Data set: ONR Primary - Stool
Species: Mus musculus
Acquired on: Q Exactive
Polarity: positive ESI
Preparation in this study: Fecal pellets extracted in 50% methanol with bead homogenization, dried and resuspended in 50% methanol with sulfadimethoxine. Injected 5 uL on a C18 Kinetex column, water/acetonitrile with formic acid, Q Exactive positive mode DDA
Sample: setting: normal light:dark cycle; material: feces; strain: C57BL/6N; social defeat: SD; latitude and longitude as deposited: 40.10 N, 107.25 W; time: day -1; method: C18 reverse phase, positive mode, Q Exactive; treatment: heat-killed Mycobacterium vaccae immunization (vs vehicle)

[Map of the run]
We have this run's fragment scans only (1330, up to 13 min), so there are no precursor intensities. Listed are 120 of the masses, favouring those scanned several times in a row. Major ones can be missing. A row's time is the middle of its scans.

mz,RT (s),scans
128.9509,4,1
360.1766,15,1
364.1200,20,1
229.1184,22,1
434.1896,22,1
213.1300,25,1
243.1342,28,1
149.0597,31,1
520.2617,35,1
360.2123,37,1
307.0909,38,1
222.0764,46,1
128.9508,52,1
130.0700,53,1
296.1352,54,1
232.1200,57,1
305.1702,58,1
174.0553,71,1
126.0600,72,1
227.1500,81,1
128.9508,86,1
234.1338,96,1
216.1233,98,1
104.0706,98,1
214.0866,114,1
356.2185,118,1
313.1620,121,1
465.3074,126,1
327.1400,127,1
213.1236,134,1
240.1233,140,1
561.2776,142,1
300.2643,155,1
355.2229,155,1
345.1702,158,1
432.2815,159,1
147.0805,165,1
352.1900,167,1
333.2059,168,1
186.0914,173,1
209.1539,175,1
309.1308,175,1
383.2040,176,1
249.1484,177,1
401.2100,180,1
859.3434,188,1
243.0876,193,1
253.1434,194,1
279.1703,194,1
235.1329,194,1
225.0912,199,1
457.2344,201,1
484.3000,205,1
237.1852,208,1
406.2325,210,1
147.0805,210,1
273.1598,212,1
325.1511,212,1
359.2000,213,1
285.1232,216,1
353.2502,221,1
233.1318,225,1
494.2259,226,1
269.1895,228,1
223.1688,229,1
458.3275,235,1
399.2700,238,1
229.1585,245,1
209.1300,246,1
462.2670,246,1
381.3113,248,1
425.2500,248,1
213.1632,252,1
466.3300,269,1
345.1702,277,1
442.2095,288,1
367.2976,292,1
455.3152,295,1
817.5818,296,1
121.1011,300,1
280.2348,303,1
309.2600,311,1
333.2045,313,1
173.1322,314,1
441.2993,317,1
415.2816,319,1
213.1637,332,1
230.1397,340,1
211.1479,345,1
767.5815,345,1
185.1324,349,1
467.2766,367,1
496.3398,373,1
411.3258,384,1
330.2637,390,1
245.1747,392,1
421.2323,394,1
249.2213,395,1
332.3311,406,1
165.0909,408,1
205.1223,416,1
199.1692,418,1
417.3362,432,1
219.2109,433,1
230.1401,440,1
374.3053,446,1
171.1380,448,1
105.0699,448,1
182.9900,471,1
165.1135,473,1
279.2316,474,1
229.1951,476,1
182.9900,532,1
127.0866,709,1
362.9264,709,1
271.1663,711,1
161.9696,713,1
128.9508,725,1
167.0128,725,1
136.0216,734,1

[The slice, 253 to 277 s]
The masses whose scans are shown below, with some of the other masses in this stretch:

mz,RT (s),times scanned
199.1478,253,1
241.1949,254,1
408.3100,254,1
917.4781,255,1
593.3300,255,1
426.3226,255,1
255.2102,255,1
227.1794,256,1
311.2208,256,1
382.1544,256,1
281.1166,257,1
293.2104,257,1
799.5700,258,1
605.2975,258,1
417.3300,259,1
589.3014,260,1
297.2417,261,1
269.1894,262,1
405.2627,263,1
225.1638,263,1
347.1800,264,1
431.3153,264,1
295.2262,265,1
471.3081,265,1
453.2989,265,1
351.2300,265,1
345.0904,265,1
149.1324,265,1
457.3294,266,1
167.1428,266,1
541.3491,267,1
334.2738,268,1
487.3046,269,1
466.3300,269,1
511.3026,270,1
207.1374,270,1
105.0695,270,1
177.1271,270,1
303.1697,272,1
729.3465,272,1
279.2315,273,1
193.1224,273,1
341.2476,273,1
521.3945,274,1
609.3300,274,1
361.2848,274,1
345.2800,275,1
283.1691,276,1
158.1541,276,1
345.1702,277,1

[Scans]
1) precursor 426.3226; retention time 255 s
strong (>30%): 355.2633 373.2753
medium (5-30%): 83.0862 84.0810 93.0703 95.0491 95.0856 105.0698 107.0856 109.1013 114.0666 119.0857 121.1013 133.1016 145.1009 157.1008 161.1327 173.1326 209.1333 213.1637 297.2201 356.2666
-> Composition C24H44NO5+; not identified further. Class: Steroids and steroid derivatives.
Annotated peaks: 373.2753 C24H37O3+; 355.2633 C24H35O2+; 213.1637 C16H21+; 209.1333 C16H17+; 173.1326 C13H17+; 161.1327 C12H17+; 157.1008 C12H13+; 145.1009 C11H13+; 133.1016 C10H13+; 121.1013 C9H13+; 119.0857 C9H11+; 109.1013 C8H13+; 107.0856 C8H11+; 105.0698 C8H9+; 95.0856 C7H11+; 95.0491 C6H7O+; 93.0703 C7H9+; 83.0862 C6H11+

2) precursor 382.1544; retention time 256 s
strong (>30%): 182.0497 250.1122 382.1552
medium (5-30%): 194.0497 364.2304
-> Likely CSc1nc(NCC=C(C)C)c2ncn(C3OC(CO)C(O)C3O)c2n1 (C16H23N5O4S, [M+H]+). Class: Purine nucleosides.
Annotated peaks: 382.1552 C16H24N5O4S+ precursor; 250.1122 C11H16N5S+ (piece *n1cnc2c(NCC=C(C)C)nc(SC)nc21); 194.0497 C7H8N5S+; 182.0497 C6H8N5S+
Structure candidates for C16H23N5O4S [M+H]+, most likely first: CSc1nc(NCC=C(C)C)c2ncn(C3OC(CO)C(O)C3O)c2n1: 0.74; none of these: 0.26

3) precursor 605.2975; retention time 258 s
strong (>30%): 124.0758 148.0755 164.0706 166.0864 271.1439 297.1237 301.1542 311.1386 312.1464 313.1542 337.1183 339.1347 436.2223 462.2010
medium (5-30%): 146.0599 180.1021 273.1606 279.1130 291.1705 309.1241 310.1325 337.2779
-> Likely formula C33H40N4O7 ([M+H]+, ion C33H41N4O7+). Class: Tetrapyrroles and derivatives.
Annotated peaks: 462.2010 C26H28N3O5+; 436.2223 C25H30N3O4+; 339.1347 C19H19N2O4+; 337.1183 C19H17N2O4+; 313.1542 C18H21N2O3+; 312.1464 C18H20N2O3+•; 311.1386 C18H19N2O3+; 309.1241 C18H17N2O3+; 301.1542 C17H21N2O3+; 297.1237 C17H17N2O3+; 291.1705 C16H23N2O3+; 279.1130 C17H15N2O2+; 273.1606 C16H21N2O2+; 271.1439 C16H19N2O2+; 180.1021 C10H14NO2+; 166.0864 C9H12NO2+; 164.0706 C9H10NO2+; 148.0755 C9H10NO+; 146.0599 C9H8NO+; 124.0758 C7H10NO+

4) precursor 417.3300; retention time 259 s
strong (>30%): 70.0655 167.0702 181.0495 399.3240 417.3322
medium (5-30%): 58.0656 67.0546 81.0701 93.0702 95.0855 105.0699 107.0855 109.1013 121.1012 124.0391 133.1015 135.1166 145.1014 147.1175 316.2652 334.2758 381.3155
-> Fragments with one fitting formula: 147.1175 C11H15+, 145.1014 C11H13+, 135.1166 C10H15+, 133.1015 C10H13+, 121.1012 C9H13+, 109.1013 C8H13+, 107.0855 C8H11+, 105.0699 C8H9+, 95.0855 C7H11+, 93.0702 C7H9+, 81.0701 C6H9+, 70.0655 C4H8N+, 67.0546 C5H7+, 58.0656 C3H8N+. Possible markers: 70.0655 (proline immonium).

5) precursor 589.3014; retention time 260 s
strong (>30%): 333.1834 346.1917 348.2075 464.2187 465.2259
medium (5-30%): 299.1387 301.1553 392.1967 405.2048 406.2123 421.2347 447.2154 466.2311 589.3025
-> Likely formula C33H40N4O6 ([M+H]+, ion C33H41N4O6+). Class: Tetrapyrroles and derivatives.
Annotated peaks: 589.3025 C33H41N4O6+ precursor; 464.2187 C26H30N3O5+; 421.2347 C22H33N2O6+; 406.2123 C24H28N3O3+; 392.1967 C23H26N3O3+; 348.2075 C22H26N3O+; 346.1917 C22H24N3O+; 333.1834 C21H23N3O+•; 301.1553 C17H21N2O3+; 299.1387 C17H19N2O3+
Structure candidates for C33H40N4O6 [M+H]+, most likely first: CC=C1C(=CC2=NC(=Cc3[nH]c(CC4NC(=O)C(CC)=C4C)c(C)c3CCC(=O)O)C(CCC(=O)O)=C2C)NC(=O)C1C (in silico): 0.10; none of these: 0.90

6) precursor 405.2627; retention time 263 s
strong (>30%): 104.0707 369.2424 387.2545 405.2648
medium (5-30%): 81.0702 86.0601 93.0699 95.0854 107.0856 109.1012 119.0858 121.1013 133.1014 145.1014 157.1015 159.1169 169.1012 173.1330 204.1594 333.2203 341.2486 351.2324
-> Ion formula probably C24H37O5+. This ion alone may not settle the call.
Annotated peaks: 405.2648 C24H37O5+ precursor; 387.2545 C24H35O4+; 369.2424 C24H33O3+; 351.2324 C24H31O2+; 341.2486 C23H33O2+; 333.2203 C24H29O+; 173.1330 C13H17+; 169.1012 C13H13+; 159.1169 C12H15+; 157.1015 C12H13+; 145.1014 C11H13+; 133.1014 C10H13+; 121.1013 C9H13+; 119.0858 C9H11+; 109.1012 C8H13+; 107.0856 C8H11+; 95.0854 C7H11+; 93.0699 C7H9+; 81.0702 C6H9+

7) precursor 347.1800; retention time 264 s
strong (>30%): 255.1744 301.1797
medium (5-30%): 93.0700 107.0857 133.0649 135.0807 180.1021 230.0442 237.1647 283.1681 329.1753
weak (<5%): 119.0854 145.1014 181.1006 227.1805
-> Fragments with one fitting formula: 135.0807 C9H11O+, 107.0857 C8H11+, 93.0700 C7H9+.

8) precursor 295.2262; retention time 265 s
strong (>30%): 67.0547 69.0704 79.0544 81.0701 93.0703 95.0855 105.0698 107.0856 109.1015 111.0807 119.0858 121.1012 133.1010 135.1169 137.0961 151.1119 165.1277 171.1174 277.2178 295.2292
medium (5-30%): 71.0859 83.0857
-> Fragments with one fitting formula: 165.1277 C11H17O+, 151.1119 C10H15O+, 137.0961 C9H13O+, 135.1169 C10H15+, 133.1010 C10H13+, 121.1012 C9H13+, 119.0858 C9H11+, 111.0807 C7H11O+, 109.1015 C8H13+, 107.0856 C8H11+, 105.0698 C8H9+, 95.0855 C7H11+, 93.0703 C7H9+, 83.0857 C6H11+, 81.0701 C6H9+, 79.0544 C6H7+, 71.0859 C5H11+, 69.0704 C5H9+, 67.0547 C5H7+.

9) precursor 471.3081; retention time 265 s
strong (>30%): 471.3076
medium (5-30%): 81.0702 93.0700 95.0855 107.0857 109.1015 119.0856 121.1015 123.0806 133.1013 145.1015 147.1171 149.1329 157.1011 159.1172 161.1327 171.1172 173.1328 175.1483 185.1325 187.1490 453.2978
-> Precursor loses H2O to 453.2978. Fragments with one fitting formula: 173.1328 C13H17+, 171.1172 C13H15+, 161.1327 C12H17+, 159.1172 C12H15+, 157.1011 C12H13+, 149.1329 C11H17+, 147.1171 C11H15+, 145.1015 C11H13+, 133.1013 C10H13+, 123.0806 C8H11O+, 121.1015 C9H13+, 119.0856 C9H11+, 109.1015 C8H13+, 107.0857 C8H11+, 95.0855 C7H11+, 93.0700 C7H9+, 81.0702 C6H9+. Formula candidates: C24H43N2O7+ 0.14.

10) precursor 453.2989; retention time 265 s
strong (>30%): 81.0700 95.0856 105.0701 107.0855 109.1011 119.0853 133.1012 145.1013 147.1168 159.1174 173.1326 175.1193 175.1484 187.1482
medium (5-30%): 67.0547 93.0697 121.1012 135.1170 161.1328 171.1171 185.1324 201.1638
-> Fragments with one fitting formula: 173.1326 C13H17+, 171.1171 C13H15+, 161.1328 C12H17+, 159.1174 C12H15+, 147.1168 C11H15+, 145.1013 C11H13+, 135.1170 C10H15+, 133.1012 C10H13+, 121.1012 C9H13+, 119.0853 C9H11+, 109.1011 C8H13+, 107.0855 C8H11+, 105.0701 C8H9+, 95.0856 C7H11+, 93.0697 C7H9+, 81.0700 C6H9+, 67.0547 C5H7+.

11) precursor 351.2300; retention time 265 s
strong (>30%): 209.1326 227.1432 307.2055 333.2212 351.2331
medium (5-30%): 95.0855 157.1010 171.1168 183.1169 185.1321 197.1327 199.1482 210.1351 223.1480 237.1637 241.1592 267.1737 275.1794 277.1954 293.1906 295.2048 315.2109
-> Ion formula probably C24H31O2+.
Annotated peaks: 351.2331 C24H31O2+ precursor; 333.2212 C24H29O+; 315.2109 C24H27+; 307.2055 C22H27O+; 295.2048 C21H27O+; 293.1906 C21H25O+; 277.1954 C21H25+; 275.1794 C21H23+; 267.1737 C19H23O+; 241.1592 C17H21O+; 237.1637 C18H21+; 227.1432 C16H19O+; 223.1480 C17H19+; 209.1326 C16H17+; 199.1482 C15H19+; 197.1327 C15H17+; 185.1321 C14H17+; 183.1169 C14H15+; 171.1168 C13H15+; 157.1010 C12H13+; 95.0855 C7H11+
Structure candidates for C24H34O4 [M+H-2H2O]+, most likely first: 12alpha-hydroxy-3-oxochola-4,6-dien-24-oate, CC(CCC(=O)O)C1CCC2C3C=CC4=CC(=O)CCC4(C)C3CC(O)C12C: 0.14; none of these: 0.86

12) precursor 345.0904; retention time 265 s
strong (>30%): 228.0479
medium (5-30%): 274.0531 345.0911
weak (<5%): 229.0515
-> Formula candidates: C17H17N2O4S+ 0.68; C11H18N2NaO9+ 0.31. Top candidate: [M+H]+ of C17H16N2O4S. If C17H17N2O4S+: peaks explained: 274.0531 C14H12NO3S+, 228.0479 C13H10NOS+.

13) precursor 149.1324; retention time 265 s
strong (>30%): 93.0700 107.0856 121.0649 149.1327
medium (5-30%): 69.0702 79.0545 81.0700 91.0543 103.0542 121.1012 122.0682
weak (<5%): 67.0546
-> Composition C11H17+; not identified further.
Annotated peaks: 149.1327 C11H17+ precursor; 121.1012 C9H13+; 107.0856 C8H11+; 93.0700 C7H9+; 91.0543 C7H7+; 81.0700 C6H9+; 79.0545 C6H7+; 69.0702 C5H9+; 67.0546 C5H7+

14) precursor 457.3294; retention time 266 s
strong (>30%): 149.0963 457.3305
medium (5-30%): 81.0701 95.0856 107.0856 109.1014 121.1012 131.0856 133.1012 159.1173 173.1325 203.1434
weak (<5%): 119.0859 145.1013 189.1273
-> Composition C29H45O4+; not identified further. This scan alone may not settle the call.
Annotated peaks: 457.3305 C29H45O4+ precursor; 203.1434 C14H19O+; 189.1273 C13H17O+; 173.1325 C13H17+; 159.1173 C12H15+; 149.0963 C10H13O+; 145.1013 C11H13+; 133.1012 C10H13+; 131.0856 C10H11+; 121.1012 C9H13+; 119.0859 C9H11+; 109.1014 C8H13+; 107.0856 C8H11+; 95.0856 C7H11+; 81.0701 C6H9+
Structure candidates for C29H44O4 [M+H]+, most likely first: 30-Norhederagenin, C=C1CCC2(C(=O)O)CCC3(C)C(=CCC4C5(C)CCC(O)C(C)(CO)C5CCC43C)C2C1: 0.11; CC1=C2C3=CCC4C5(C)CC(O)C(O)C(C)C5CCC4(C)C3(C)CCC2(C(=O)O)CCC1C: 0.04; none of these: 0.85

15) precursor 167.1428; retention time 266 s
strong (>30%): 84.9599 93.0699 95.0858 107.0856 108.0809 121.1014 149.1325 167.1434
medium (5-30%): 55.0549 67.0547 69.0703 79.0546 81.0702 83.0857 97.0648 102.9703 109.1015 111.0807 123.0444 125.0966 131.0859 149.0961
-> Likely formula C11H18O ([M+H]+, ion C11H19O+).
Annotated peaks: 167.1434 C11H19O+ precursor; 149.1325 C11H17+; 125.0966 C8H13O+; 121.1014 C9H13+; 111.0807 C7H11O+; 109.1015 C8H13+; 107.0856 C8H11+; 97.0648 C6H9O+; 95.0858 C7H11+; 93.0699 C7H9+; 83.0857 C6H11+; 81.0702 C6H9+; 79.0546 C6H7+; 69.0703 C5H9+; 67.0547 C5H7+; 55.0549 C4H7+

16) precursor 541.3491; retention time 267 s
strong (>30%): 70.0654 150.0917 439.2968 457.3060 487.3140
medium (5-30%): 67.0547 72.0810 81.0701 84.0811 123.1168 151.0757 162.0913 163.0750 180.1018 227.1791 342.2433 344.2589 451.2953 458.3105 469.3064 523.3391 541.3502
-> Ion formula probably C28H49N2O8+.
Annotated peaks: 541.3502 C28H49N2O8+ precursor; 523.3391 C28H47N2O7+; 487.3140 C25H45NO8+•; 469.3064 C28H41N2O4+; 457.3060 C27H41N2O4+; 451.2953 C28H39N2O3+; 439.2968 C27H39N2O3+; 344.2589 C22H34NO2+; 227.1791 C17H23+; 180.1018 C10H14NO2+; 163.0750 C10H11O2+; 162.0913 C10H12NO+; 151.0757 C9H11O2+; 150.0917 C9H12NO+; 123.1168 C9H15+; 84.0811 C5H10N+; 81.0701 C6H9+; 72.0810 C4H10N+; 70.0654 C4H8N+; 67.0547 C5H7+

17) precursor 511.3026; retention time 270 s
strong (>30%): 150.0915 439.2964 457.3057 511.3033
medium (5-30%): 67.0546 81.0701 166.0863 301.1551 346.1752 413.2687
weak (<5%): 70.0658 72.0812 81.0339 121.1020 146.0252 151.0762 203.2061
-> Composition C29H44NaO6+; not identified further. This ion alone may not settle the call.

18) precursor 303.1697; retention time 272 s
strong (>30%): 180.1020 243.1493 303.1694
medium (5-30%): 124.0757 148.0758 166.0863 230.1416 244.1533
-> [M+H]+ of C17H22N2O3; a weak lead is CCC1=C(C)C(=O)NC1=Cc1[nH]c(C)c(CCC(=O)O)c1C or something close to it. Class: Tetrapyrroles and derivatives.
Annotated peaks: 303.1694 C17H23N2O3+ precursor; 243.1493 C15H19N2O+; 180.1020 C10H14NO2+; 166.0863 C9H12NO2+; 148.0758 C9H10NO+; 124.0757 C7H10NO+
Structure candidates for C17H22N2O3 [M+H]+, most likely first: CCC1=C(C)C(=O)NC1=Cc1[nH]c(C)c(CCC(=O)O)c1C: 0.29; CCC1=C(CC)C(=Cc2[nH]cc(CCC(=O)O)c2C)NC1=O: 0.05; CCC1=C(C)C(=O)NC1=Cc1cc(C)c(CCCC(=O)O)[nH]1: 0.04; none of these: 0.62

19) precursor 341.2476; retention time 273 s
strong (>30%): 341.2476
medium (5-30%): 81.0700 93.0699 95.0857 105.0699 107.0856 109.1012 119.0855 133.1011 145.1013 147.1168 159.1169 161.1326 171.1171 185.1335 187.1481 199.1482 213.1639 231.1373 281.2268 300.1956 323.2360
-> Likely formula C23H36O4 ([M+H-2H2O]+, ion C23H33O2+). Class: Steroids and steroid derivatives.
Annotated peaks: 341.2476 C23H33O2+ precursor; 323.2360 C23H31O+; 281.2268 C21H29+; 231.1373 C15H19O2+; 213.1639 C16H21+; 199.1482 C15H19+; 187.1481 C14H19+; 185.1335 C14H17+; 171.1171 C13H15+; 161.1326 C12H17+; 159.1169 C12H15+; 147.1168 C11H15+; 145.1013 C11H13+; 133.1011 C10H13+; 119.0855 C9H11+; 109.1012 C8H13+; 107.0856 C8H11+; 105.0699 C8H9+; 95.0857 C7H11+; 93.0699 C7H9+; 81.0700 C6H9+
Structure candidates for C23H36O4 [M+H-2H2O]+, most likely first: CC(CC(=O)O)C1CCC2C3C=CC4CC(O)CCC4(C)C3CC(O)C12C: 0.08; CC(CC(=O)O)C1C=CC2C3C(O)CC4CC(O)CCC4(C)C3CCC12C (in silico): 0.03; none of these: 0.89

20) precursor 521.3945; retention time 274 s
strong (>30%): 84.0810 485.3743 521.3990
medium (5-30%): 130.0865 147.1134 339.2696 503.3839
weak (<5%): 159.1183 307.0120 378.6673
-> Likely formula C30H52N2O5 ([M+H]+, ion C30H53N2O5+). Class: Steroids and steroid derivatives.
Annotated peaks: 521.3990 C30H53N2O5+ precursor; 503.3839 C30H51N2O4+; 485.3743 C30H49N2O3+; 147.1134 C6H15N2O2+; 130.0865 C6H12NO2+; 84.0810 C5H10N+
Structure candidates for C30H52N2O5 [M+H]+, most likely first: Lys-CDCA, CC(CCC(=O)NC(CCCCN)C(=O)O)C1CCC2C3C(O)CC4CC(O)CCC4(C)C3CCC12C: 0.05; CC(CCC(=O)NCCCCC(N)C(=O)O)C1CCC2C3C(O)CC4CC(O)CCC4(C)C3CCC12C (in silico): 0.04; CC(CCC(=O)NCCCCC(N)C(=O)O)C1CCC2C3CCC4CC(O)CCC4(C)C3CC(O)C12C: 0.04; CC(CCC(=O)NCCCCC(N)C(=O)O)C1CCC2C3CC(O)C4CC(O)CCC4(C)C3CCC12C (in silico): 0.04; none of these: 0.83

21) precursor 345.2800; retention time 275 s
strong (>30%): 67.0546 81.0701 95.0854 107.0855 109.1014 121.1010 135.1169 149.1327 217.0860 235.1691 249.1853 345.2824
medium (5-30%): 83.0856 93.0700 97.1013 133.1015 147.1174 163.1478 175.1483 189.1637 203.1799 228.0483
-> Fragments with one fitting formula: 163.1478 C12H19+, 149.1327 C11H17+, 147.1174 C11H15+, 135.1169 C10H15+, 133.1015 C10H13+, 121.1010 C9H13+, 109.1014 C8H13+, 107.0855 C8H11+, 97.1013 C7H13+, 95.0854 C7H11+, 93.0700 C7H9+, 83.0856 C6H11+, 81.0701 C6H9+, 67.0546 C5H7+.

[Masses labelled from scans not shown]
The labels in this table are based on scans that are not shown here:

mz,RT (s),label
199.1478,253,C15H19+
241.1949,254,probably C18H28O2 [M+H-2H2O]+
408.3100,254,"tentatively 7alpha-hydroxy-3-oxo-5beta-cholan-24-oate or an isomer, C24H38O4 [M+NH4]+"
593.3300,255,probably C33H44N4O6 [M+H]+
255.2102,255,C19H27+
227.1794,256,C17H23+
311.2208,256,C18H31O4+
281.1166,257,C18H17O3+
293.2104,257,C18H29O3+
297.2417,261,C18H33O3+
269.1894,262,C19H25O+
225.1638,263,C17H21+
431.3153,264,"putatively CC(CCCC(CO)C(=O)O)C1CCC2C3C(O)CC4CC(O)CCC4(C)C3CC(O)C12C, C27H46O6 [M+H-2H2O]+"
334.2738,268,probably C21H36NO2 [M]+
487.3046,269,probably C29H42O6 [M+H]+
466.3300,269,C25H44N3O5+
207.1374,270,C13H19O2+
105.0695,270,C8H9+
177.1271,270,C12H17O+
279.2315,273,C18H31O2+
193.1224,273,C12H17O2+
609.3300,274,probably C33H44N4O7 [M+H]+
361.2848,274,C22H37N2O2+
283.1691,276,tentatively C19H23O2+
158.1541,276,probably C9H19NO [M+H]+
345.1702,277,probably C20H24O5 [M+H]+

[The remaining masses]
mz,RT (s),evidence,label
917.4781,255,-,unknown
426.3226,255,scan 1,C24H44NO5+
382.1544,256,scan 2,"likely CSc1nc(NCC=C(C)C)c2ncn(C3OC(CO)C(O)C3O)c2n1, C16H23N5O4S [M+H]+"
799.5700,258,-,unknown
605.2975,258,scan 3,probably C33H40N4O7 [M+H]+
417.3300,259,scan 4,unknown
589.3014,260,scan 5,probably C33H40N4O6 [M+H]+
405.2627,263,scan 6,tentatively C24H37O5+
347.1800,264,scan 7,unknown
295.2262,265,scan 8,unknown
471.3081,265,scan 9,unknown
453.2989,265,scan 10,unknown
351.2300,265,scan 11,tentatively C24H31O2+
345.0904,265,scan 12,unknown
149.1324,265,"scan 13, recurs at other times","C11H17+ (perhaps background, or a peak's tail)"
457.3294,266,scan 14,probably C29H45O4+
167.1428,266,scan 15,probably C11H18O [M+H]+
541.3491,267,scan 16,tentatively C28H49N2O8+
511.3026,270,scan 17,probably C29H44NaO6+
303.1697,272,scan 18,"tentatively CCC1=C(C)C(=O)NC1=Cc1[nH]c(C)c(CCC(=O)O)c1C or an isomer, C17H22N2O3 [M+H]+"
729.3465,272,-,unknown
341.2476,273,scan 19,probably C23H36O4 [M+H-2H2O]+
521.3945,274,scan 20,probably C30H52N2O5 [M+H]+
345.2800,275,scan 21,unknown